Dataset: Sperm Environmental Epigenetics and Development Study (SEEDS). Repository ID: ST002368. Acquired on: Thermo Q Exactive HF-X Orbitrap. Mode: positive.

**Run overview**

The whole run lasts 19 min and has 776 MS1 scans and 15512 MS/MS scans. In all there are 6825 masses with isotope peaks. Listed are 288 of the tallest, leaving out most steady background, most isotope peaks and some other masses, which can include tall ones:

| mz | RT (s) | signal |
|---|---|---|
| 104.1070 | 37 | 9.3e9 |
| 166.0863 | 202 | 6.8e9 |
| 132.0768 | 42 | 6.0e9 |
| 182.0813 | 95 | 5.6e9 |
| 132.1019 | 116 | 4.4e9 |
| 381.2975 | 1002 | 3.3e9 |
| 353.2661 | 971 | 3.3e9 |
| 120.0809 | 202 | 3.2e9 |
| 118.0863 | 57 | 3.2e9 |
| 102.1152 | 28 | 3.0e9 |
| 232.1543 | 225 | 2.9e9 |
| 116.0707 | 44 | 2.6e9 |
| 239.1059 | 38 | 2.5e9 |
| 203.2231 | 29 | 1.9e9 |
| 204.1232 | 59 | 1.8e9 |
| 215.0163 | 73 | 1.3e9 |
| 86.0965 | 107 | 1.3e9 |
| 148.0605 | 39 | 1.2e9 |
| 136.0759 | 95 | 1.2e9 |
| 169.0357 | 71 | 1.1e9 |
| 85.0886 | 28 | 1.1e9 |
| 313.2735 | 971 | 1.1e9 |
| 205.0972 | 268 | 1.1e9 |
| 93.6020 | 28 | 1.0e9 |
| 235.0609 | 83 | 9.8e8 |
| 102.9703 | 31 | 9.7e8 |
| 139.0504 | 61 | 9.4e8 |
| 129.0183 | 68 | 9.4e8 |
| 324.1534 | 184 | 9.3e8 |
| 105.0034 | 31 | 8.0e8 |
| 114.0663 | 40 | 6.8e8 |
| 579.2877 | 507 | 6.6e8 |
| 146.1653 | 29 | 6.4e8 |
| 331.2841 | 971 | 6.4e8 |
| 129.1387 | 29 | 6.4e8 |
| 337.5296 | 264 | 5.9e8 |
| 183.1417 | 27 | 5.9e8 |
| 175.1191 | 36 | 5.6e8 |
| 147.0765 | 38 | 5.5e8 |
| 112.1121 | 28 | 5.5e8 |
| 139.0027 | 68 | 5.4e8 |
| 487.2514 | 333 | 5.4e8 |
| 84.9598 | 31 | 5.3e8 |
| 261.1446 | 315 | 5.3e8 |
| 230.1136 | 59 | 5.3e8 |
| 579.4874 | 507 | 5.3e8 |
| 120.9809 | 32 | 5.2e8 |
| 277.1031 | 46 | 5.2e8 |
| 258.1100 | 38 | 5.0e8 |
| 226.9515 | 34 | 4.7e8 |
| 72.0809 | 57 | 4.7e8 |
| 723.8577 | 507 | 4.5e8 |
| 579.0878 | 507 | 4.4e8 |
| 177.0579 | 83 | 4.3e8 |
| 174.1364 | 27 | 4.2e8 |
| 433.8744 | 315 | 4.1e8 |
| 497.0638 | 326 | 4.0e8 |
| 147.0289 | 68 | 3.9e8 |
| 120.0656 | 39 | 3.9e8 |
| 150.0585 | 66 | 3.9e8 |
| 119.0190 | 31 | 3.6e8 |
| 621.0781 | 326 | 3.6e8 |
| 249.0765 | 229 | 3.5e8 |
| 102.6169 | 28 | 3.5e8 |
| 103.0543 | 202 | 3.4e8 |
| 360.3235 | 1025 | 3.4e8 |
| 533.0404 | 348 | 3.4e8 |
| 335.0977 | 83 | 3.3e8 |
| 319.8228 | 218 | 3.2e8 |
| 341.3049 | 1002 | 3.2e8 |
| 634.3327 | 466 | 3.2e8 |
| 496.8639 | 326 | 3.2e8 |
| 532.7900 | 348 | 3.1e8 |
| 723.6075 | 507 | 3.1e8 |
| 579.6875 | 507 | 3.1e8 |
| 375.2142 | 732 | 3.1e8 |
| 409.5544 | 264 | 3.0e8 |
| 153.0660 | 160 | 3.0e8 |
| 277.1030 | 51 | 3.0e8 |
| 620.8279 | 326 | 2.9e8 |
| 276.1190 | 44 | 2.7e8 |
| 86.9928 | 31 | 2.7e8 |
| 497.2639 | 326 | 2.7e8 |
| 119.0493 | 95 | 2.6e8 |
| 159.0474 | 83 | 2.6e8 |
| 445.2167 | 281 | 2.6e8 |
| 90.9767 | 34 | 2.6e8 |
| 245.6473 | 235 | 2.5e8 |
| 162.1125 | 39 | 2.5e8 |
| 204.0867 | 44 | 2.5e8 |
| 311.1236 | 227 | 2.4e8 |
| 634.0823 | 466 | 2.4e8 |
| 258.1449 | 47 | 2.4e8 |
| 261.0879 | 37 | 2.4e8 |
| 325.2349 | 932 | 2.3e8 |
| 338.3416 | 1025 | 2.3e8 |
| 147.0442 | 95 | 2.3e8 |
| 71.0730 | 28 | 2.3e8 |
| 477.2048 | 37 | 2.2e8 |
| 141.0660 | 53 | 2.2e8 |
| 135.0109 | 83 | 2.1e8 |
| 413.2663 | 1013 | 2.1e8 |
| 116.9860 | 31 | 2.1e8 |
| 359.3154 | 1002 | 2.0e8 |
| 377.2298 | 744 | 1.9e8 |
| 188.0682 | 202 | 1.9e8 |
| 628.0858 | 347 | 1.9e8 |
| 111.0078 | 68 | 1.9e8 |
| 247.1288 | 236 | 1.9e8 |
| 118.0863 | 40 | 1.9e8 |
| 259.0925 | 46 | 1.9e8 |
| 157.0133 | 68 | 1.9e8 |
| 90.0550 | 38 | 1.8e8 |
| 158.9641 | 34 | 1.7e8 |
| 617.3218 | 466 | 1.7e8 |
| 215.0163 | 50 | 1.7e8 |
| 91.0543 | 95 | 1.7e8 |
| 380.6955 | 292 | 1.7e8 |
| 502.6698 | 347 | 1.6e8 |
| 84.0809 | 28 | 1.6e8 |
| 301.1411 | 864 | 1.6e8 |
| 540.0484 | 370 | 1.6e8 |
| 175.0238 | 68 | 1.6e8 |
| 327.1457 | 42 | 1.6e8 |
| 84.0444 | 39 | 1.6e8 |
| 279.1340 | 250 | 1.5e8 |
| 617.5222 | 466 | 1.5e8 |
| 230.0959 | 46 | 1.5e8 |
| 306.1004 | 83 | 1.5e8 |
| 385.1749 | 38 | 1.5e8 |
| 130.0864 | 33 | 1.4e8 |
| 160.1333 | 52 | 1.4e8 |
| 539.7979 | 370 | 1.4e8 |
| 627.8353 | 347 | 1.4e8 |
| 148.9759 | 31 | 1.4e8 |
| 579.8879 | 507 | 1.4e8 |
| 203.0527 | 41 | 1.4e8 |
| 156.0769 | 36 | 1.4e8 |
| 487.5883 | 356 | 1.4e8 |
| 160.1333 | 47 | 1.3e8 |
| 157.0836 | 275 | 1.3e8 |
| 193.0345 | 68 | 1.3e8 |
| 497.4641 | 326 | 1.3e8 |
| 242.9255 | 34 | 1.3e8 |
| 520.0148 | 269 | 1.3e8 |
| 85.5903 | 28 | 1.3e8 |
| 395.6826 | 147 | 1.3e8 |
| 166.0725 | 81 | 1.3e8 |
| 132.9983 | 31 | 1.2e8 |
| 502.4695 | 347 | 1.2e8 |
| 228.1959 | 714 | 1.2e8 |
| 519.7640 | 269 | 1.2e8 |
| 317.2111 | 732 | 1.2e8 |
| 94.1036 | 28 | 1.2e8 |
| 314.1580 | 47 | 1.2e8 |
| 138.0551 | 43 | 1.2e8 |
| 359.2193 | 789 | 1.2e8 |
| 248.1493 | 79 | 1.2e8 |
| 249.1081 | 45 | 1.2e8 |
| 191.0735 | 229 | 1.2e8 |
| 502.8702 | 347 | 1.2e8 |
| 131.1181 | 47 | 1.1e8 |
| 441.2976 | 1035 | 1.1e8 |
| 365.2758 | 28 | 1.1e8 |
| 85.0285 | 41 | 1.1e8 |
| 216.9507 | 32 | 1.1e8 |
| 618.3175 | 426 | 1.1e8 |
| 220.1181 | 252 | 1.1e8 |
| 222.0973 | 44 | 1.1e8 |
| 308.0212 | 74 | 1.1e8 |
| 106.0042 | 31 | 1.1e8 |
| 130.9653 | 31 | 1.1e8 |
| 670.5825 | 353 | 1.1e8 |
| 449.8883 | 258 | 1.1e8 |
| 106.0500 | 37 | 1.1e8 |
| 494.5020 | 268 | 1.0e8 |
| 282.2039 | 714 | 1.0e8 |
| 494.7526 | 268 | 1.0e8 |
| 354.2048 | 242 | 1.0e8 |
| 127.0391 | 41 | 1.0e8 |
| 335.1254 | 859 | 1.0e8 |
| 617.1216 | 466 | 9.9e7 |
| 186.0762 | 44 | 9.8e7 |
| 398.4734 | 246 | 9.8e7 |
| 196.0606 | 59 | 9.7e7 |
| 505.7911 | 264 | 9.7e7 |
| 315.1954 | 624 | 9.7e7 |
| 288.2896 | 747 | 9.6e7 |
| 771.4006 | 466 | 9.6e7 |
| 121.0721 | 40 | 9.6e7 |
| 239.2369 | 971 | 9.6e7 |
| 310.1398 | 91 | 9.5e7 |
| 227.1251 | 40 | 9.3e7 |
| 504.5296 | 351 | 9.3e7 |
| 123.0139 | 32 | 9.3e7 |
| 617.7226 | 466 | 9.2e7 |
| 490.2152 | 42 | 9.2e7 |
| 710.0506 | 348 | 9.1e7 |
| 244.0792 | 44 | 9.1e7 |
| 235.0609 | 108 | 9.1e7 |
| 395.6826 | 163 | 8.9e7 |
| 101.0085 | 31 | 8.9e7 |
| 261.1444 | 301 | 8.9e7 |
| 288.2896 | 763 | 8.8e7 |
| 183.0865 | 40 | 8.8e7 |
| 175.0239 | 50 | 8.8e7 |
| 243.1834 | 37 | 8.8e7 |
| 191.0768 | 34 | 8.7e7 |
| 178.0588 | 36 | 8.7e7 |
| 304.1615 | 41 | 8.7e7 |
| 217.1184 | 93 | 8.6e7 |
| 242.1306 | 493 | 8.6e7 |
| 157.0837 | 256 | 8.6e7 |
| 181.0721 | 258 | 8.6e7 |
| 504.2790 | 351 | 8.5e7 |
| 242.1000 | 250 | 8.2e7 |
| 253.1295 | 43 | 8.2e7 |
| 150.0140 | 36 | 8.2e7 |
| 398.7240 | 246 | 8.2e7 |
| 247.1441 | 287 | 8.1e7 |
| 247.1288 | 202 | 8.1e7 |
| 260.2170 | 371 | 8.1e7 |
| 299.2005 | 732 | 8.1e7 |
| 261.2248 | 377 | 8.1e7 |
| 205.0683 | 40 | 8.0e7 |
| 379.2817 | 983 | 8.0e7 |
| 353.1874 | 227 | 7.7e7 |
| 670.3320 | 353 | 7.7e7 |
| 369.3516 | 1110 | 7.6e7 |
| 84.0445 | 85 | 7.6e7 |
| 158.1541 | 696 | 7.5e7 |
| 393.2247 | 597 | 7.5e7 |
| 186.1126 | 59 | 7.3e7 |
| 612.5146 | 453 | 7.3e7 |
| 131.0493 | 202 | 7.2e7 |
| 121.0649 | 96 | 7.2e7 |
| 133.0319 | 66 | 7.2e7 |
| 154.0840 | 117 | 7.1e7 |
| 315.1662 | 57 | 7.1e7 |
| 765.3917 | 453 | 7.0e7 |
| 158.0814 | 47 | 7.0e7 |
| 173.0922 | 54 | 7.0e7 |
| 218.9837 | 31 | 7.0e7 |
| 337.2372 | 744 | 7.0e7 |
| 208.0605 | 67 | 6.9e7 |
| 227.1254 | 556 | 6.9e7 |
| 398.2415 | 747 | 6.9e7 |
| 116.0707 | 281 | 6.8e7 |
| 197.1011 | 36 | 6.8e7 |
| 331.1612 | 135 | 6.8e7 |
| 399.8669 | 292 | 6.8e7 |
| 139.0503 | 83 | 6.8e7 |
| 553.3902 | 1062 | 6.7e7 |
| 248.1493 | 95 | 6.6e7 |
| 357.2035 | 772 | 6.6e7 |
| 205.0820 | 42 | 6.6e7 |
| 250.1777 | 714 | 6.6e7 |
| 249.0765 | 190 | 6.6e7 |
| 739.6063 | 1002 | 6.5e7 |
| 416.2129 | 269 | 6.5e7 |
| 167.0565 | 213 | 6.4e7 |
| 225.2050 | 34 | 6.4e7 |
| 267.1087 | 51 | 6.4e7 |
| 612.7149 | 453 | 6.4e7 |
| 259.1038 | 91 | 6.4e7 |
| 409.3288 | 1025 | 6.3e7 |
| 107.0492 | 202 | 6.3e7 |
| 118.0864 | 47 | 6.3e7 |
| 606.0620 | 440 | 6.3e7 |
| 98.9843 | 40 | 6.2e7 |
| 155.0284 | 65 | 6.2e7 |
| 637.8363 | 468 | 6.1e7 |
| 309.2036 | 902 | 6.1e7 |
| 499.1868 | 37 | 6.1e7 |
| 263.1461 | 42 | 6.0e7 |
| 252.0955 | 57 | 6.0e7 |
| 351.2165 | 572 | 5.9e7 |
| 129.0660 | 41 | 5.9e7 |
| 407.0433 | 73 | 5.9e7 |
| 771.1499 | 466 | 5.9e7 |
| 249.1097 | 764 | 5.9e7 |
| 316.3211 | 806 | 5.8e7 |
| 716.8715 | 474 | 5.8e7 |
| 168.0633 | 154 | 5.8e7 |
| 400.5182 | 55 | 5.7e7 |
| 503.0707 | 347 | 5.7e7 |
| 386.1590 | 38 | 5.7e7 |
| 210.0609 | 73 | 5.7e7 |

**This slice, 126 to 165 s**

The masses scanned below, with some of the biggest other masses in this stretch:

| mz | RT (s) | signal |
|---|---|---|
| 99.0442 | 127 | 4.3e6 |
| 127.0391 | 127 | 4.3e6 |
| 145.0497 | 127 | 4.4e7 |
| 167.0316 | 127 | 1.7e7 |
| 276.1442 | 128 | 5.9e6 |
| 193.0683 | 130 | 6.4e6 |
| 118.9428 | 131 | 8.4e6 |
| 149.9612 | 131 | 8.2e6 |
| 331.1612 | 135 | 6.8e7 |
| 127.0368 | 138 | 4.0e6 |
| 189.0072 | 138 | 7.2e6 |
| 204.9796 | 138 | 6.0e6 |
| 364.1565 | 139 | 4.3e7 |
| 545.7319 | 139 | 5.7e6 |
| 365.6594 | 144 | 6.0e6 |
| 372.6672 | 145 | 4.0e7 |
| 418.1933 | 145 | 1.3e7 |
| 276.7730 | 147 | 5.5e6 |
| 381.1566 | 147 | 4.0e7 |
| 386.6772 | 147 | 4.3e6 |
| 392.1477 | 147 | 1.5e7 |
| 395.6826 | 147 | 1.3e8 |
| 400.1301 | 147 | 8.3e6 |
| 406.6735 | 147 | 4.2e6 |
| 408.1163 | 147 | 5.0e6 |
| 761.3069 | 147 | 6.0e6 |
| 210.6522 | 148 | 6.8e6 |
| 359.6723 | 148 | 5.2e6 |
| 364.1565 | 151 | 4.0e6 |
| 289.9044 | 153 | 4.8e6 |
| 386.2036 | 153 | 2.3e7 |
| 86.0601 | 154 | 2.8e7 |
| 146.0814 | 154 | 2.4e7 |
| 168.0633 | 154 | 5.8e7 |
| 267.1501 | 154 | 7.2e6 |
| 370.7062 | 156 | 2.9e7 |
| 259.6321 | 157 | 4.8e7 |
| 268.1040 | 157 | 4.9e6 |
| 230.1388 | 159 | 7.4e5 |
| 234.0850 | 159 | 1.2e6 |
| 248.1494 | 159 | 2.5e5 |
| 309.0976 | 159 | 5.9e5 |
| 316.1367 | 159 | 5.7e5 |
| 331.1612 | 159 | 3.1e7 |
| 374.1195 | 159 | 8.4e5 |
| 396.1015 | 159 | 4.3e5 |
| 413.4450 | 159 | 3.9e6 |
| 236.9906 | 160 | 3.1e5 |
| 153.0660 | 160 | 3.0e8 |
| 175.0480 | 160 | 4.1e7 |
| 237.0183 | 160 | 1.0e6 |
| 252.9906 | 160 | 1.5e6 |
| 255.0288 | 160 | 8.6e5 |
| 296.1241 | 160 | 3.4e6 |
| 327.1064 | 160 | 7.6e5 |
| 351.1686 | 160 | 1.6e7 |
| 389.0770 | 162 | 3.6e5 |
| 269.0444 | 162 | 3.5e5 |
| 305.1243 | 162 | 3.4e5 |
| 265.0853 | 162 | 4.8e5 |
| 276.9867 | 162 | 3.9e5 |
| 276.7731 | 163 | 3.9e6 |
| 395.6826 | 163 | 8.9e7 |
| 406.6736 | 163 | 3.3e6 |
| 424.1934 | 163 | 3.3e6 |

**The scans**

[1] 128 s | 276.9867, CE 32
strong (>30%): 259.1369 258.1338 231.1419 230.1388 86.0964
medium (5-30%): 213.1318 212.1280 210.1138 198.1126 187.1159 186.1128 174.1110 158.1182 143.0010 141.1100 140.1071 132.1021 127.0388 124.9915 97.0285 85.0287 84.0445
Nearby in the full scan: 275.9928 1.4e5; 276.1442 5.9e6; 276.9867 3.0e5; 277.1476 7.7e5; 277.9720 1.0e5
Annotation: Fragments with one fitting formula: 97.0285 C5H5O2+, 85.0287 C4H5O2+. The spectrum may be mixed.

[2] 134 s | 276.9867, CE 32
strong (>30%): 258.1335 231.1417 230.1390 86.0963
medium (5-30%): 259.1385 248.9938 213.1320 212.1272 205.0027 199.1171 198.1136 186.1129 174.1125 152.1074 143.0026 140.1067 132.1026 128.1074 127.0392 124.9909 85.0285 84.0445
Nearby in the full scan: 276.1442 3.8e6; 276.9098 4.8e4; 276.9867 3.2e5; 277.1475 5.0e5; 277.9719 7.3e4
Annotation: Fragments with one fitting formula: 85.0285 C4H5O2+. The spectrum may be mixed.

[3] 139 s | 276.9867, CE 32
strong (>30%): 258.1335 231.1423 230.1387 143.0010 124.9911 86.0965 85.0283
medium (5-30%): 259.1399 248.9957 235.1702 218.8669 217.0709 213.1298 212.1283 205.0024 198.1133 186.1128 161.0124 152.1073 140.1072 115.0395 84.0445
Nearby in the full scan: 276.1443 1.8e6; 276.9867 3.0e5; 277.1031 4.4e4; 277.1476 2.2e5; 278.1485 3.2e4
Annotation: Fragments with one fitting formula: 85.0283 C4H5O2+.

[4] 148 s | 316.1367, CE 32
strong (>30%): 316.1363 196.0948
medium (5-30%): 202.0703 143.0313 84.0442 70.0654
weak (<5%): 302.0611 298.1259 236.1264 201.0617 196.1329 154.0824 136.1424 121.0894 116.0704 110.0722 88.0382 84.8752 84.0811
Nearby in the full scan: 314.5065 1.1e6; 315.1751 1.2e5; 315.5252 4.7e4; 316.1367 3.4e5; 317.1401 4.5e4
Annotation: Ion C12H23NNaO7+, likely [M+Na]+ of C12H23NO7; structure open. A better scan would help confirm this. (p = 0.92).
Fragment ions:
- 316.1363 precursor
- 298.1259 C12H21NNaO6+ (H2O lost)
- 236.1264 C11H19NNaO3+ (CH4O4 lost)
- 202.0703 C8H12NO5+
- 196.1329 C11H18NO2+
- 196.0948 C8H15NNaO3+
- 143.0313 C4H8NaO4+
- 116.0704 C5H10NO2+
- 84.0811 C5H10N+
- 84.0442 C4H6NO+
- 70.0654 C4H8N+

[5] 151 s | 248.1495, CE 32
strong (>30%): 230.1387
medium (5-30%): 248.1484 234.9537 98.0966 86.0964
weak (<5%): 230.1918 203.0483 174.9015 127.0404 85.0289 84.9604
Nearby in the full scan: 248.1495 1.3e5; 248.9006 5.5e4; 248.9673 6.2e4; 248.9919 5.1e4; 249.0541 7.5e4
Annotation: A weak lead: CAR 4:0;O, C11H21NO5, [M+H]+. (p = 0.68).
Fragment ions:
- 248.1484 precursor
- 230.1387 C11H20NO4+ (H2O lost)
- 98.0966 C6H12N+
- 86.0964 C5H12N+
- 85.0289 C4H5O2+

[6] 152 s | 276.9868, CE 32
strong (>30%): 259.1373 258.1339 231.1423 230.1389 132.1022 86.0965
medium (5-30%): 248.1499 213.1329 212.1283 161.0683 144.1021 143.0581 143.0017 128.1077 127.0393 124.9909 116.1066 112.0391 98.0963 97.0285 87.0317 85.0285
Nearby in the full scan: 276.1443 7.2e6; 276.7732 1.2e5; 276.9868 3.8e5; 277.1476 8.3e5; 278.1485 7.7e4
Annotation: Fragments with one fitting formula: 112.0391 C5H6NO2+, 97.0285 C5H5O2+, 85.0285 C4H5O2+. The spectrum may be mixed.

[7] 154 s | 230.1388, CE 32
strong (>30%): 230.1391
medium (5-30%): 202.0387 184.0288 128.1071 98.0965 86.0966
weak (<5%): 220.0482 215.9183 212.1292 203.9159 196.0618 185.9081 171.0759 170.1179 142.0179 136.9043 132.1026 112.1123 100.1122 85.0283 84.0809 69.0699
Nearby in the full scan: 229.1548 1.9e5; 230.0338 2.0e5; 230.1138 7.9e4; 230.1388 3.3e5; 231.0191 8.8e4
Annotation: Composition C11H20NO4+; not identified further. A better scan would help confirm this. (p = 0.97) The spectrum may be mixed.
Fragment ions:
- 230.1391 precursor
- 212.1292 C11H18NO3+ (H2O lost)
- 170.1179 C9H16NO2+ (C2H4O2 lost)
- 132.1026 C6H14NO2+ (C5H6O2 lost)
- 128.1071 C7H14NO+
- 112.1123 C7H14N+
- 100.1122 C6H14N+
- 98.0965 C6H12N+
- 86.0966 C5H12N+
- 85.0283 C4H5O2+
- 84.0809 C5H10N+
- 69.0699 C5H9+

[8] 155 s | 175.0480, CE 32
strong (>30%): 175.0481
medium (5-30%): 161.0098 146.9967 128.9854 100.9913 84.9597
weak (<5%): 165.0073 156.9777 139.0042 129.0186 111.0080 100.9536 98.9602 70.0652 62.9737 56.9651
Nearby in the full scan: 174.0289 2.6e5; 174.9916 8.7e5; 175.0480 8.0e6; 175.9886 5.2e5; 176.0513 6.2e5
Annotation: Composition C7H8N2NaO2+; not identified further. This ion alone may not settle the call.

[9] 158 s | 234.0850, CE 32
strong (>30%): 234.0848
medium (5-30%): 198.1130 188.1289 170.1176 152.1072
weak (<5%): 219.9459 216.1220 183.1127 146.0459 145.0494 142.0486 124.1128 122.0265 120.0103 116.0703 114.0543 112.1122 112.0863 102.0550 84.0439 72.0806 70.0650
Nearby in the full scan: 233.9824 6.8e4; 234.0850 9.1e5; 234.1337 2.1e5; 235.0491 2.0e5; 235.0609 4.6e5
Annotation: Composition C9H13N3NaO3+; not identified further. This ion alone may not settle the call.

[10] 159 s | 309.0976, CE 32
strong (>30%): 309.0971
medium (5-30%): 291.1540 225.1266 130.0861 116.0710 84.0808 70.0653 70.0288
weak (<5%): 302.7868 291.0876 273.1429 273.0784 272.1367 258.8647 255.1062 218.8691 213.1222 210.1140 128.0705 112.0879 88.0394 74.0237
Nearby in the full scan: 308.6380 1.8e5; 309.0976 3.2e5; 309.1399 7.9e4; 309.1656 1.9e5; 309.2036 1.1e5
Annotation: Fragments with one fitting formula: 130.0861 C6H12NO2+, 128.0705 C6H10NO2+, 116.0710 C5H10NO2+, 88.0394 C3H6NO2+, 84.0808 C5H10N+, 74.0237 C2H4NO2+, 70.0653 C4H8N+, 70.0288 C3H4NO+. The spectrum may be mixed.

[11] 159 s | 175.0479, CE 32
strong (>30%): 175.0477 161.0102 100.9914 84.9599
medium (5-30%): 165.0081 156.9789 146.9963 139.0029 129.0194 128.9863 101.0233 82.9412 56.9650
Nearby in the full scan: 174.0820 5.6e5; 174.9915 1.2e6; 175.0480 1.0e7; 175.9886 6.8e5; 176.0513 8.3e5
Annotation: Composition C7H8N2NaO2+; not identified further. This ion alone may not settle the call. Much of the strong signal is not assigned to this ion.

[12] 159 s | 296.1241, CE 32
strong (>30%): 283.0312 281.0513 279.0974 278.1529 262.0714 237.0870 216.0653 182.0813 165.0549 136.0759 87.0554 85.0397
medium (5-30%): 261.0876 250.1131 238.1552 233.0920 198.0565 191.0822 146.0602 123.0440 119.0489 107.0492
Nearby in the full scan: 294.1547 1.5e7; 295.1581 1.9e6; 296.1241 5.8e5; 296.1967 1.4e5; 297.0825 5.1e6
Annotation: Composition C13H18N3O5+; not identified further. (p = 1.00). Class: Carboxylic acids and derivatives.
Fragment ions:
- 279.0974 C13H15N2O5+ (NH3 lost)
- 261.0876 C13H13N2O4+ (H2O + NH3 lost)
- 237.0870 C11H13N2O4+ (C2H5NO lost)
- 233.0920 C12H13N2O3+ (CH5NO2 lost)
- 216.0653 C12H10NO3+
- 191.0822 C10H11N2O2+
- 182.0813 C9H12NO3+
- 165.0549 C9H9O3+
- 146.0602 C9H8NO+
- 136.0759 C8H10NO+
- 123.0440 C7H7O2+
- 119.0489 C8H7O+
- 107.0492 C7H7O+
- 87.0554 C3H7N2O+
- 85.0397 C3H5N2O+

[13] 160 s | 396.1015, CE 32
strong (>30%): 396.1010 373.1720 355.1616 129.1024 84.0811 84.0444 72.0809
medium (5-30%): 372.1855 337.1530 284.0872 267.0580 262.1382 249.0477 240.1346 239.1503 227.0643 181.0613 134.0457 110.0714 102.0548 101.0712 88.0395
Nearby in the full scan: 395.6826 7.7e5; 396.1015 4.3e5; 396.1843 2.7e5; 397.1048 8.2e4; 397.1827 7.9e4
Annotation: Ion C14H19N3NaO9+, likely [M+Na]+ of C14H19N3O9; structure open. This ion alone may not settle the call. (p = 0.84) The spectrum may be mixed.
Fragment ions:
- 396.1010 precursor
- 284.0872 C11H14N3O6+
- 249.0477 C9H10N2NaO5+
- 240.1346 C11H18N3O3+
- 227.0643 C7H12N2NaO5+
- 181.0613 C8H9N2O3+
- 134.0457 C4H8NO4+
- 129.1024 C6H13N2O+
- 110.0714 C5H8N3+
- 102.0548 C4H8NO2+
- 101.0712 C4H9N2O+
- 88.0395 C3H6NO2+
- 84.0811 C5H10N+
- 84.0444 C4H6NO+
- 72.0809 C4H10N+

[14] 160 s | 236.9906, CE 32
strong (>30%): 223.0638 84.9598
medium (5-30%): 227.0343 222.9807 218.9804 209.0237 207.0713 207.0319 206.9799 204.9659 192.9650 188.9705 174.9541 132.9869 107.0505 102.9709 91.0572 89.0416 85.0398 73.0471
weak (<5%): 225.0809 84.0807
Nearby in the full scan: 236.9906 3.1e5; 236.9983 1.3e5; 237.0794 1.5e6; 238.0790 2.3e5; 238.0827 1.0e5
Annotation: Likely siloxane background ion. A better scan would help confirm this. (p = 0.93) The spectrum may be mixed.

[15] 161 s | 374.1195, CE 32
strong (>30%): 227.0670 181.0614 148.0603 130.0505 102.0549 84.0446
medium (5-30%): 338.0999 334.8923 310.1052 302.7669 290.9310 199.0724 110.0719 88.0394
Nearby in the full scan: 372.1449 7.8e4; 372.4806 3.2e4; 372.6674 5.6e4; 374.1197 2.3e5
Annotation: Comes out with scan 13, and the two masses fit one molecule, C14H19N3O9, as [M+Na]+ there and [M+H]+ here. So this ion is probably C14H20N3O9+.
Structure candidates, most likely first:
- O=C(O)CCC(NC(=O)C(CC(=O)O)NC(=O)C1CCC(=O)N1)C(=O)O as [M+H]+ (in silico) 13%
- Glu-Asp-Glu, NC(CCC(=O)O)C(=O)NC(CC(=O)O)C(=O)NC(CCC(=O)O)C(=O)O as [M+H-H2O]+ 7%
- none of these 80%
Fragment ions:
- 227.0670 C9H11N2O5+
- 199.0724 C8H11N2O4+
- 181.0614 C8H9N2O3+
- 148.0603 C5H10NO4+
- 130.0505 C5H8NO3+
- 110.0719 C5H8N3+
- 102.0549 C4H8NO2+
- 88.0394 C3H6NO2+
- 84.0446 C4H6NO+

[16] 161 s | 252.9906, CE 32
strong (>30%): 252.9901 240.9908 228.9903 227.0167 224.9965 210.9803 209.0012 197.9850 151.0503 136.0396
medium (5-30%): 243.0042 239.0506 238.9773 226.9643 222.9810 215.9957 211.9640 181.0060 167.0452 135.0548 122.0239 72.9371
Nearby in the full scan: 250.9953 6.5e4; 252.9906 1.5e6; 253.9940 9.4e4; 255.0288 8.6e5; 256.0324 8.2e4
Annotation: Reads as iron adduct ion (FeC8H9N2O4+). (p = 0.83)

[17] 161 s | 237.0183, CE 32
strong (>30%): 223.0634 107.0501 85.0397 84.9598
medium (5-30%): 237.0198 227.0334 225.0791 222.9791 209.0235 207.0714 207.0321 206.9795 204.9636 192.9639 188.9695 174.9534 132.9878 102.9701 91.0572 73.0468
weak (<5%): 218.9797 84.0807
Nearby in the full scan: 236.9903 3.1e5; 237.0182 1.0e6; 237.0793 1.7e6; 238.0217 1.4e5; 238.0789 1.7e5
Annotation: Fragments with one fitting formula: 85.0397 C3H5N2O+. The spectrum may be mixed.

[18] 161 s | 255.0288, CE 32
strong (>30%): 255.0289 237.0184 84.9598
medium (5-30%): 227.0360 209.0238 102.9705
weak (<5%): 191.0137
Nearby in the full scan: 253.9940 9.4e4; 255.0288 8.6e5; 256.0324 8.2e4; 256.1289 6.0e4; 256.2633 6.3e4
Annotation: Reads as calcium adduct ion (CaC8H11N2O5+). (p = 0.51)

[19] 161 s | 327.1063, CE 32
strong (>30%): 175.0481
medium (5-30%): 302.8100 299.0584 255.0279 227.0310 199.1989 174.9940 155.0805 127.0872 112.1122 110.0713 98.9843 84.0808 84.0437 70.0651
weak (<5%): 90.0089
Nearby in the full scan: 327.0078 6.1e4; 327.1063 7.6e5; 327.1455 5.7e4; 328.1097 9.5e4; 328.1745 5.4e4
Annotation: Comes out with scan 8, and the two masses fit one molecule, C7H8N2O2, as [M+Na]+ there and [2M+Na]+ here. Likely N1-Methyl-2-pyridone-5-carboxamide, Cn1cc(C(N)=O)ccc1=O (C7H8N2O2, [2M+Na]+). This ion alone may not settle the call. (p = 0.70).
Fragment ions:
- 227.0310 C11H8NaO4+
- 175.0481 C7H8N2NaO2+
- 127.0872 C6H11N2O+
- 110.0713 C5H8N3+
- 90.0089 C4N3+
- 84.0808 C5H10N+
- 84.0437 C4H6NO+
- 70.0651 C4H8N+

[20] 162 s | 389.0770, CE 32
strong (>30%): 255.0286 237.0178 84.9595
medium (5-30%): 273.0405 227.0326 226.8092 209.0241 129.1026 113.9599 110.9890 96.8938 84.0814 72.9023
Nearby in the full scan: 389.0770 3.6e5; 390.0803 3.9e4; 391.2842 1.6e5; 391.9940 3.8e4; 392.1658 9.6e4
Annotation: Fragments with one fitting formula: 129.1026 C6H13N2O+, 84.0814 C5H10N+.

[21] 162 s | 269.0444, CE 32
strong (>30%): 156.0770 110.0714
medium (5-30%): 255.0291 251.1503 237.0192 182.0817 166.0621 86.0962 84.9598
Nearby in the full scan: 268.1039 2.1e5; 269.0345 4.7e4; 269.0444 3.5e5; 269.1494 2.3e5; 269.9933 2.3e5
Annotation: Fragments with one fitting formula: 110.0714 C5H8N3+, 86.0962 C5H12N+. The spectrum may be mixed.

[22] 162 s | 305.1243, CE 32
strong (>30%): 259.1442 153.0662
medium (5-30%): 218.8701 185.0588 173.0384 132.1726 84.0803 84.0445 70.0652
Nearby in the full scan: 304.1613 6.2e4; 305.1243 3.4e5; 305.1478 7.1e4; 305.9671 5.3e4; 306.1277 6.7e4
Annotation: Likely N1-Methyl-2-pyridone-5-carboxamide, Cn1cc(C(N)=O)ccc1=O (C7H8N2O2, [2M+H]+). This ion alone may not settle the call. (p = 0.71).
Fragment ions:
- 185.0588 C10H7N3O+•
- 153.0662 C7H9N2O2+
- 84.0803 C5H10N+
- 84.0445 C4H6NO+
- 70.0652 C4H8N+

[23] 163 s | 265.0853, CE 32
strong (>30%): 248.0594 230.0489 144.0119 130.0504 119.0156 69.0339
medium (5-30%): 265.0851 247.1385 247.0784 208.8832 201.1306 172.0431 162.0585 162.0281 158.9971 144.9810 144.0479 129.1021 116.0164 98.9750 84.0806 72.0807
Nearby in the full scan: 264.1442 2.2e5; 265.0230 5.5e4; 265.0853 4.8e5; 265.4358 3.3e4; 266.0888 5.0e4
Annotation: [M+H]+ of C9H16N2O5S; probably CC(CSCC(N)C(=O)NCC(=O)O)C(=O)O or a near isomer. (p = 0.75). Class: Carboxylic acids and derivatives.
Fragment ions:
- 265.0851 precursor
- 248.0594 C9H14NO5S+ (NH3 lost)
- 230.0489 C9H12NO4S+ (H2O + NH3 lost)
- 172.0431 C7H10NO2S+ (C2H7NO3 lost)
- 162.0585 C6H12NO2S+
- 144.0479 C6H10NOS+
- 144.0119 C5H6NO2S+
- 130.0504 C5H8NO3+
- 129.1021 C6H13N2O+
- 119.0156 C4H7O2S+
- 116.0164 C4H6NOS+
- 98.9750 H3O4S+
- 84.0806 C5H10N+
- 72.0807 C4H10N+
- 69.0339 C4H5O+

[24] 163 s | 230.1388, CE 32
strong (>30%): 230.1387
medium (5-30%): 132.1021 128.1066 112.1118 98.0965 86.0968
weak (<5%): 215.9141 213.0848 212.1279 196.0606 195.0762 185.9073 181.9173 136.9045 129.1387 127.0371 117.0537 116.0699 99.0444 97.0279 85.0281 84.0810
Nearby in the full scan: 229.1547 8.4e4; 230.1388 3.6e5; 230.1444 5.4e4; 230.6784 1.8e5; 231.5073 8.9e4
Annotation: Composition C11H20NO4+; not identified further. (p = 0.99). Class: Carboxylic acids and derivatives.
Structure candidates for C11H19NO4 [M+H]+, most likely first:
- 4-methyl-2-(4-oxopentanoylamino)pentanoic acid, CC(=O)CCC(=O)NC(CC(C)C)C(=O)O 17%
- none of these 83%
Fragment ions:
- 230.1387 precursor
- 212.1279 C11H18NO3+ (H2O lost)
- 132.1021 C6H14NO2+ (C5H6O2 lost)
- 128.1066 C7H14NO+
- 116.0699 C5H10NO2+
- 112.1118 C7H14N+
- 99.0444 C5H7O2+
- 98.0965 C6H12N+
- 97.0279 C5H5O2+
- 86.0968 C5H12N+
- 85.0281 C4H5O2+
- 84.0810 C5H10N+

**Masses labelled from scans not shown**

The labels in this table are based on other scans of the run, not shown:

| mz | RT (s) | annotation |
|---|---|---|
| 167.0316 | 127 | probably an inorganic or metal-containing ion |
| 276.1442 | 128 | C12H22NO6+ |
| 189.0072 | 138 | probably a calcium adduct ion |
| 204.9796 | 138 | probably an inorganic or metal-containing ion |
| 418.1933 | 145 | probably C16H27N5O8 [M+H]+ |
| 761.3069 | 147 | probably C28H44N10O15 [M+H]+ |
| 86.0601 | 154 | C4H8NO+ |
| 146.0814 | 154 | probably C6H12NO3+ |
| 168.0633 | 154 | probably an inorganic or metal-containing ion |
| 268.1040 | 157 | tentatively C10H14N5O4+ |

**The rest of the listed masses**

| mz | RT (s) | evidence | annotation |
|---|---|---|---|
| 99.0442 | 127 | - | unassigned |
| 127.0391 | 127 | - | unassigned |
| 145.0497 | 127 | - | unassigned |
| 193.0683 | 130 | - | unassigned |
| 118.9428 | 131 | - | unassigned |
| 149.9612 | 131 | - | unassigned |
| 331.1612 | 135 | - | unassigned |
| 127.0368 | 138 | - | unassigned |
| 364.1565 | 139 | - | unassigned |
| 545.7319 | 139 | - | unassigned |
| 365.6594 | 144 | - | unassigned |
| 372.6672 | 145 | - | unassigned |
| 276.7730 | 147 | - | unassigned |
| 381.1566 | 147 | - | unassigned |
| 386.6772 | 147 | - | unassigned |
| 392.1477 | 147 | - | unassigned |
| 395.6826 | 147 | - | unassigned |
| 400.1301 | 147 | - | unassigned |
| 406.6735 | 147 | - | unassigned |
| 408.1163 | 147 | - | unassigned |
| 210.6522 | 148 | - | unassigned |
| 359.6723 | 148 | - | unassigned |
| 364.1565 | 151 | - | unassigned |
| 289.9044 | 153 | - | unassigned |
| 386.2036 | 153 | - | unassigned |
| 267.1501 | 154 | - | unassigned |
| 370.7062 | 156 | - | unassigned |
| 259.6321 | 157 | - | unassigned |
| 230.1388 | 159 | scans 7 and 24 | probably C11H20NO4+ (the spectrum may be mixed) |
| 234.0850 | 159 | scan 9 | probably C9H13N3NaO3+ |
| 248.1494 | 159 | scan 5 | tentatively CAR 4:0;O, C11H21NO5 [M+H]+ |
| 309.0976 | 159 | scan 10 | unassigned |
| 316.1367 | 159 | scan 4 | probably C12H23NO7 [M+Na]+ |
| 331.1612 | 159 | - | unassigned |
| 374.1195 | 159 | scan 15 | probably C14H19N3O9 [M+H]+ |
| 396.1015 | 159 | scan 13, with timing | probably [M+Na]+ of the molecule that gives 374.1195 (C14H19N3O9) |
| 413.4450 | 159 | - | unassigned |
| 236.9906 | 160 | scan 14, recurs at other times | probably a siloxane background ion (perhaps background, or a peak's tail) |
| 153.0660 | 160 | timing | probably [M+H]+ of the molecule that gives 327.1064 (likely N1-Methyl-2-pyridone-5-carboxamide) |
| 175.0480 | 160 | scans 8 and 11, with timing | probably [M+Na]+ of the molecule that gives 327.1064 (likely N1-Methyl-2-pyridone-5-carboxamide) |
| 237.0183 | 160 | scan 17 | unassigned |
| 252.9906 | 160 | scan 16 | probably an iron adduct ion |
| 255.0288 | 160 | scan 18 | probably a calcium adduct ion |
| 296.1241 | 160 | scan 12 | C13H18N3O5+ |
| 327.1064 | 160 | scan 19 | likely N1-Methyl-2-pyridone-5-carboxamide, C7H8N2O2 [2M+Na]+ |
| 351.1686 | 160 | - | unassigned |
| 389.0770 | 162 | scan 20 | unassigned |
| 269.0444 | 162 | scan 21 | unassigned |
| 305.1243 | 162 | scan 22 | likely N1-Methyl-2-pyridone-5-carboxamide, C7H8N2O2 [2M+H]+ |
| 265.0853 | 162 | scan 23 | likely CC(CSCC(N)C(=O)NCC(=O)O)C(=O)O or an isomer, C9H16N2O5S [M+H]+ |
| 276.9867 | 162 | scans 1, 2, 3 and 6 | unassigned |
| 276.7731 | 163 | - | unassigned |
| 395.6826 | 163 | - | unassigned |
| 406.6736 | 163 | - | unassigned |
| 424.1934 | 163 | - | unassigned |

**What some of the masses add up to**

- At 159 s, 2 masses probably come from one molecule, C14H19N3O9: 374.1195 [M+H]+ and 396.1015 [M+Na]+.
- At 160 s, 3 masses probably come from one molecule, likely N1-Methyl-2-pyridone-5-carboxamide (C7H8N2O2): 327.1064 [2M+Na]+, 153.0660 [M+H]+ and 175.0480 [M+Na]+.